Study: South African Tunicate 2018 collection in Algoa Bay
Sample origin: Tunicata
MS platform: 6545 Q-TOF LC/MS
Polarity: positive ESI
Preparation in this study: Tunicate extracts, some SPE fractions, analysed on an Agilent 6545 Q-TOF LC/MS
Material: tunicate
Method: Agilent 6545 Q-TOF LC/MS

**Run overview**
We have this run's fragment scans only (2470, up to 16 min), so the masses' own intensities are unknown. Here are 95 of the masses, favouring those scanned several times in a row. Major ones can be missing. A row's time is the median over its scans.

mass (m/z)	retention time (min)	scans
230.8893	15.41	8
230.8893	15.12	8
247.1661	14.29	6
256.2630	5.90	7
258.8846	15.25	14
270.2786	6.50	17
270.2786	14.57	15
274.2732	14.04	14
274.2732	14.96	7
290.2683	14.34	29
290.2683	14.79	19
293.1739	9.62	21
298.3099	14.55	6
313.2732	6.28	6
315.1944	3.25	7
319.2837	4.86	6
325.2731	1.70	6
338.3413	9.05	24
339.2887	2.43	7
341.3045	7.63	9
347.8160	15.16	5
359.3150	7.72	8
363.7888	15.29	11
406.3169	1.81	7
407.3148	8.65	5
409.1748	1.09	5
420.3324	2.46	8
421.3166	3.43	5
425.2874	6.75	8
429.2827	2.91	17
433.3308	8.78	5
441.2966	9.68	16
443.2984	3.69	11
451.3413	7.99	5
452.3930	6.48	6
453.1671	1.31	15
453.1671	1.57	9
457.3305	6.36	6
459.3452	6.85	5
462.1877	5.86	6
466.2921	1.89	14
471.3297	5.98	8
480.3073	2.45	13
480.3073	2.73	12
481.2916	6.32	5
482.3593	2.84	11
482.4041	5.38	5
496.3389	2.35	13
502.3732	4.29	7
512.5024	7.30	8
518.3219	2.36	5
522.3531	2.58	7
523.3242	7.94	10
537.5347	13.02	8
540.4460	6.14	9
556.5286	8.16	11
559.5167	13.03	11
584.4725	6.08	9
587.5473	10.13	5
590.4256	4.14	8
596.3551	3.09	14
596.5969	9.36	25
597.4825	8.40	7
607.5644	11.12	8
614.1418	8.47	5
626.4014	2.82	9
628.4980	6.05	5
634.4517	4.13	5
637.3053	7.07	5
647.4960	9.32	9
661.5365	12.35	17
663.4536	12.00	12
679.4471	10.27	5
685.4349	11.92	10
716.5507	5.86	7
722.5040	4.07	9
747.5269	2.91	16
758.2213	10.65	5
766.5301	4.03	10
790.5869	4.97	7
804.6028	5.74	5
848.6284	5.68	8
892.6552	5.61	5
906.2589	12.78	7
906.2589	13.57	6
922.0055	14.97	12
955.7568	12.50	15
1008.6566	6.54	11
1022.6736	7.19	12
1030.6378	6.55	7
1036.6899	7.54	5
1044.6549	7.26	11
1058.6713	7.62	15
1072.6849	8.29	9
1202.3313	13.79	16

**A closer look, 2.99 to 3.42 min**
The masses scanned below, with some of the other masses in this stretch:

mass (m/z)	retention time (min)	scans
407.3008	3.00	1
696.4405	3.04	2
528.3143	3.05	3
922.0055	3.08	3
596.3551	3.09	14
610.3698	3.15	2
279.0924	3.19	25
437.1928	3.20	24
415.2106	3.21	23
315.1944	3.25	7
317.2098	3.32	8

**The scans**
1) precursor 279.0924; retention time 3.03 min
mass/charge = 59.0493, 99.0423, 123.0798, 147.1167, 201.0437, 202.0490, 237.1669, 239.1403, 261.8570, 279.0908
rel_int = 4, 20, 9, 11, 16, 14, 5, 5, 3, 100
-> Candidate ion formulas, none certain: C12H15N4O2S+, score 0.15. Small ions: 59.0493 C3H7O+.

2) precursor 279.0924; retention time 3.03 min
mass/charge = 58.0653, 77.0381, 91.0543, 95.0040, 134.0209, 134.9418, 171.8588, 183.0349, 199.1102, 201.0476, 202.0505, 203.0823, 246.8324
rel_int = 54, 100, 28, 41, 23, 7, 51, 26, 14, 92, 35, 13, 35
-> Ion formula C18H16OP+; adduct and structure open.

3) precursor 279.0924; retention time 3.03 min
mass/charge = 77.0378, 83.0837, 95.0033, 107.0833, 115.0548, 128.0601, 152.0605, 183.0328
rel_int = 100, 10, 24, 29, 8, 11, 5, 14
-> Tentative composition C18H16OP+.

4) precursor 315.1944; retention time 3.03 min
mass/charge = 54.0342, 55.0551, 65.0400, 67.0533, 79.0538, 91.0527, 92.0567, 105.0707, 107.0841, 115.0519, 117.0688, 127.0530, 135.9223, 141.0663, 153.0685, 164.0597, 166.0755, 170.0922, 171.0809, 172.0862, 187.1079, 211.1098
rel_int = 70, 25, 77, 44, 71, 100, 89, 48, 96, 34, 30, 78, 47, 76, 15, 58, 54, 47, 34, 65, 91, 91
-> Tentative composition C20H27O3+. Much of the strong signal is not assigned to this ion.

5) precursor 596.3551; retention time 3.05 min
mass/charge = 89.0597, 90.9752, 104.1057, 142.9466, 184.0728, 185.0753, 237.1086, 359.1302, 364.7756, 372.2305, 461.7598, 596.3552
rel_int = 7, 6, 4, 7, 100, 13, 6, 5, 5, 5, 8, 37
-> C28H55NO10P+; most likely C28H54NO10P as [M+H]+. No structure assigned. Estimated probability 0.73.
Assigned peaks: 89.0597 = C4H9O2+; 184.0728 = C5H15NO4P+; 372.2305 = C19H35NO4P+; 596.3552 = C28H55NO10P+ precursor

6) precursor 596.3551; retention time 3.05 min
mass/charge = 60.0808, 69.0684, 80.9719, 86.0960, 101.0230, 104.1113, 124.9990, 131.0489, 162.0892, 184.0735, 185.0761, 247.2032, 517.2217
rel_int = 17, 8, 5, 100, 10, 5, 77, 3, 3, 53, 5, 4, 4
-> Probably PC 20:1;O2, C28H54NO10P, as [M+H]+. Estimated probability 0.75.
Assigned peaks: 60.0808 = C3H10N+; 86.0960 = C5H12N+; 101.0230 = C4H5O3+; 124.9990 = C2H6O4P+; 184.0735 = C5H15NO4P+

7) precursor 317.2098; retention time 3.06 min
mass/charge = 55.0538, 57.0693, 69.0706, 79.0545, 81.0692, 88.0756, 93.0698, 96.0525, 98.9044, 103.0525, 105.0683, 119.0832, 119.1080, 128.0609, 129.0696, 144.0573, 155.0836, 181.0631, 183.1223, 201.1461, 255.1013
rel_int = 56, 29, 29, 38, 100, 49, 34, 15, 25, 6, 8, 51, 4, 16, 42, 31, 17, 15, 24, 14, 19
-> Ion formula C20H29O3+; adduct and structure open. This scan alone may not settle the call. Estimated probability 0.95.
Possible structures for C20H32O5 [M+H-2H2O]+ (probability): 0.19 PGI2, CCCCCC(O)C=CC1C(O)CC2OC(=CCCCC(=O)O)CC21; 0.05 Prostaglandin E2, CCCCCC(O)C=CC1C(O)CC(=O)C1CC=CCCCC(=O)O; 0.04 Prostaglandin H2, CCCCCC(O)C=CC1C2CC(OO2)C1CC=CCCCC(=O)O; 0.72 other
Assigned peaks: 55.0538 = C4H7+; 57.0693 = C4H9+; 69.0706 = C5H9+; 79.0545 = C6H7+; 81.0692 = C6H9+; 93.0698 = C7H9+; 129.0696 = C10H9+; 144.0573 = C10H8O+•

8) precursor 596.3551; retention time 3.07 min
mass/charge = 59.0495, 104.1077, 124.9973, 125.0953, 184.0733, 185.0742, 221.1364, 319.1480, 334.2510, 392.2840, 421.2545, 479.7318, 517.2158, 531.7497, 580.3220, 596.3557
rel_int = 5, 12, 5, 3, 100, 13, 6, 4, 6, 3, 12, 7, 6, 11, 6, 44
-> Tentative composition C28H55NO10P+. Estimated probability 0.73. Likely class: Glycerophospholipids.
Assigned peaks: 59.0495 = C3H7O+; 104.1077 = C5H14NO+; 184.0733 = C5H15NO4P+; 334.2510 = C17H37NO3P+; 580.3220 = C27H51NO10P+ (loss of CH4); 596.3557 = C28H55NO10P+ precursor

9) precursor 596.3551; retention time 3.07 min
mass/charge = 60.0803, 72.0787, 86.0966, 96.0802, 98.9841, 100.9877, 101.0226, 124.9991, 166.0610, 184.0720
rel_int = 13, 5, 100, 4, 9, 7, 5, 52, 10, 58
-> Probably PC 20:1;O2, C28H54NO10P, as [M+H]+. Estimated probability 0.75.
Assigned peaks: 60.0803 = C3H10N+; 86.0966 = C5H12N+; 96.0802 = C6H10N+; 98.9841 = H4O4P+; 100.9877 = C3HO4+; 101.0226 = C4H5O3+; 124.9991 = C2H6O4P+

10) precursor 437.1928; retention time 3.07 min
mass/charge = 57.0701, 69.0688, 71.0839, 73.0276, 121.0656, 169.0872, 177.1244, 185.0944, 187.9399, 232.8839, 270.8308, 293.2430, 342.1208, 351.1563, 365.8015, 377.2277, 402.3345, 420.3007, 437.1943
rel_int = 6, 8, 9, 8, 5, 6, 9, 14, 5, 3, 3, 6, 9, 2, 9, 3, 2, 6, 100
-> Tentative composition C24H30NaO6+. Estimated probability 0.61.
Assigned peaks: 57.0701 = C4H9+; 69.0688 = C5H9+; 73.0276 = C3H5O2+; 121.0656 = C8H9O+; 177.1244 = C10H18NaO+; 185.0944 = C11H14NaO+; 351.1563 = C20H24NaO4+ (loss of C4H6O2); 437.1943 = C24H30NaO6+ precursor

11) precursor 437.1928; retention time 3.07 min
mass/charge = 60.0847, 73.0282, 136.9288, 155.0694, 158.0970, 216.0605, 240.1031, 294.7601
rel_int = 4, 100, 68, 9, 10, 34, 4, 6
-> Tentative composition C24H30NaO6+. Estimated probability 0.51.
Assigned peaks: 73.0282 = C3H5O2+; 155.0694 = C8H11O3+

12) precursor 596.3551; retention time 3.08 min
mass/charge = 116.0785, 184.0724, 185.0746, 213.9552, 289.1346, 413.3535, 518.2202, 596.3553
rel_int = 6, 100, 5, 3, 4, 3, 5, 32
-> Tentatively the lipid PC 20:1;O2 (C28H54NO10P, [M+H]+). Estimated probability 0.53.
Assigned peaks: 184.0724 = C5H15NO4P+; 596.3553 = C28H55NO10P+ precursor

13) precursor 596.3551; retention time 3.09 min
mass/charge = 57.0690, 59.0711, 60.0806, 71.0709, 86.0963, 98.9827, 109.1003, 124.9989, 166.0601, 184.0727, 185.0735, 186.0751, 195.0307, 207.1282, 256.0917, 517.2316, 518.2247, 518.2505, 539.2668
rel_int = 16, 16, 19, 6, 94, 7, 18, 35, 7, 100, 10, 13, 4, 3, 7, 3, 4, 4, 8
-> Probably PC 20:1;O2, C28H54NO10P, as [M+H]+. Estimated probability 0.74.
Assigned peaks: 57.0690 = C4H9+; 60.0806 = C3H10N+; 86.0963 = C5H12N+; 109.1003 = C8H13+; 124.9989 = C2H6O4P+; 184.0727 = C5H15NO4P+

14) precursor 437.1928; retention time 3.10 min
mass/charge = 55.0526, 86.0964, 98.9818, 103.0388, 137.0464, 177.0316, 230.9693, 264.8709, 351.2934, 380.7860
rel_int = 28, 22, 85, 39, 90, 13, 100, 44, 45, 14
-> Small ions: 103.0388 C4H7O3+, 86.0964 C5H12N+. Possible markers: 86.0964 (leucine or isoleucine immonium).

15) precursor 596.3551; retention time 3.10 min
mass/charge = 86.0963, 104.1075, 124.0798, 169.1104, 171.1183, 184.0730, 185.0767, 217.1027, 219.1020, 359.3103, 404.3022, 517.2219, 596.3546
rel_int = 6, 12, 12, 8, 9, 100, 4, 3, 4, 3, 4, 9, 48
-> Probably PC 20:1;O2, C28H54NO10P, as [M+H]+. This scan alone may not settle the call. Estimated probability 0.74.
Assigned peaks: 86.0963 = C5H12N+; 104.1075 = C5H14NO+; 184.0730 = C5H15NO4P+; 219.1020 = C13H15O3+; 404.3022 = C21H42NO6+; 596.3546 = C28H55NO10P+ precursor

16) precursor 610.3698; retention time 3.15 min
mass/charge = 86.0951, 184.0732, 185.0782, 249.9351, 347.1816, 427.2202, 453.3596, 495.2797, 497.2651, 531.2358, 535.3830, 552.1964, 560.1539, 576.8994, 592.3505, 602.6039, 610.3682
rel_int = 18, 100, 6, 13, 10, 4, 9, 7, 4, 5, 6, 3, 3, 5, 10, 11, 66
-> Tentatively the lipid PC 21:1;O2 (C29H56NO10P, [M+H]+). This scan alone may not settle the call. Estimated probability 0.90.
Assigned peaks: 184.0732 = C5H15NO4P+; 347.1816 = C13H32O8P+; 453.3596 = C27H49O5+; 610.3682 = C29H57NO10P+ precursor

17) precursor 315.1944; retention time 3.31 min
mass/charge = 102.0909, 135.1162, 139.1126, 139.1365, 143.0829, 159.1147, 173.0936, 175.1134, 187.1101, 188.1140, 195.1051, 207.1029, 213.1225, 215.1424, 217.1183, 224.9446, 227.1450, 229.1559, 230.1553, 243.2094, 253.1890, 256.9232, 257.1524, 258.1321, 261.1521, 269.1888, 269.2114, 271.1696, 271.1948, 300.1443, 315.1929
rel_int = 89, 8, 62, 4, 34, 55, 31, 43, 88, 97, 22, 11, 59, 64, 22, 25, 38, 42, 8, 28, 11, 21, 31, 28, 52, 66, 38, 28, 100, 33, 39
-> Ion formula C20H27O3+; adduct and structure open. This scan alone may not settle the call. Much of the strong signal is not assigned to this ion.

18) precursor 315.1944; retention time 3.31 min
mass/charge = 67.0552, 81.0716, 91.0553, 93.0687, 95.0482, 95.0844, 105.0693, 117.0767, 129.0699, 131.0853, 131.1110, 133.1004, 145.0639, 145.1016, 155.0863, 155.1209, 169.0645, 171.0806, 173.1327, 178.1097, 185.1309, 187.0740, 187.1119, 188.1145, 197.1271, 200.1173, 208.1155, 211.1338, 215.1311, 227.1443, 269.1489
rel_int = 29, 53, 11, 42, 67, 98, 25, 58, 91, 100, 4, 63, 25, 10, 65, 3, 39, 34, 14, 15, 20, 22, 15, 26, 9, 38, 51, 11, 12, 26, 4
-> Ion formula C20H27O3+; adduct and structure open. Estimated probability 0.96.
Assigned peaks: 95.0482 = C6H7O+; 105.0693 = C8H9+; 129.0699 = C10H9+; 131.0853 = C10H11+; 133.1004 = C10H13+; 145.0639 = C10H9O+; 145.1016 = C11H13+; 155.0863 = C12H11+; 169.0645 = C12H9O+; 171.0806 = C12H11O+; 173.1327 = C13H17+; 187.1119 = C13H15O+; 211.1338 = C12H19O3+

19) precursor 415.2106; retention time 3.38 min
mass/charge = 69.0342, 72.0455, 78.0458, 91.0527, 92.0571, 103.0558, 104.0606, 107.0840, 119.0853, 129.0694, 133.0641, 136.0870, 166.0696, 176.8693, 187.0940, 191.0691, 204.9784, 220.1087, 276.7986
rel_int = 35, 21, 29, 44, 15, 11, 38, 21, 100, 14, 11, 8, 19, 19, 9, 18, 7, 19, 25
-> Ion formula C24H31O6+; adduct and structure open. Estimated probability 0.95.
Possible structures (probability): 0.25 Schizandrin, COc1cc2c(c(OC)c1OC)-c1c(cc(OC)c(OC)c1OC)CC(C)(O)C(C)C2 as [M+H-H2O]+; 0.05 CCc1ccc(C2OC3COC(c4ccc(CC)cc4)OC3C(C(O)CO)O2)cc1 as [M+H]+; 0.04 Dimethyldibenzylidene sorbitol, Cc1ccc(C2OC3COC(c4ccc(C)c(C)c4)OC3C(C(O)CO)O2)cc1C as [M+H]+; 0.66 other
Assigned peaks: 69.0342 = C4H5O+; 78.0458 = C6H6+•; 119.0853 = C9H11+; 129.0694 = C10H9+; 133.0641 = C9H9O+; 191.0691 = C11H11O3+; 220.1087 = C13H16O3+•

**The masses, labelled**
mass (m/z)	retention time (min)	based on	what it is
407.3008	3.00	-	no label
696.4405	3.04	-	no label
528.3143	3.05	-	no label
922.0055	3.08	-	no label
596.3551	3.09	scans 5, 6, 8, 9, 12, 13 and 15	likely PC 20:1;O2, C28H54NO10P [M+H]+
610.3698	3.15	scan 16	tentatively PC 21:1;O2, C29H56NO10P [M+H]+
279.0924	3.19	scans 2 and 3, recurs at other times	probably C18H16OP+ (perhaps background, or a peak's tail)
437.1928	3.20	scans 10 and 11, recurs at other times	tentatively C24H30NaO6+ (perhaps background, or a peak's tail)
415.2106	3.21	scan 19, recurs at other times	C24H31O6+ (perhaps background, or a peak's tail)
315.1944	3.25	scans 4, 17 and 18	tentatively C20H27O3+ (the spectrum may be mixed)
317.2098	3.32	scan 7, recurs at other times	probably C20H29O3+ (perhaps background, or a peak's tail)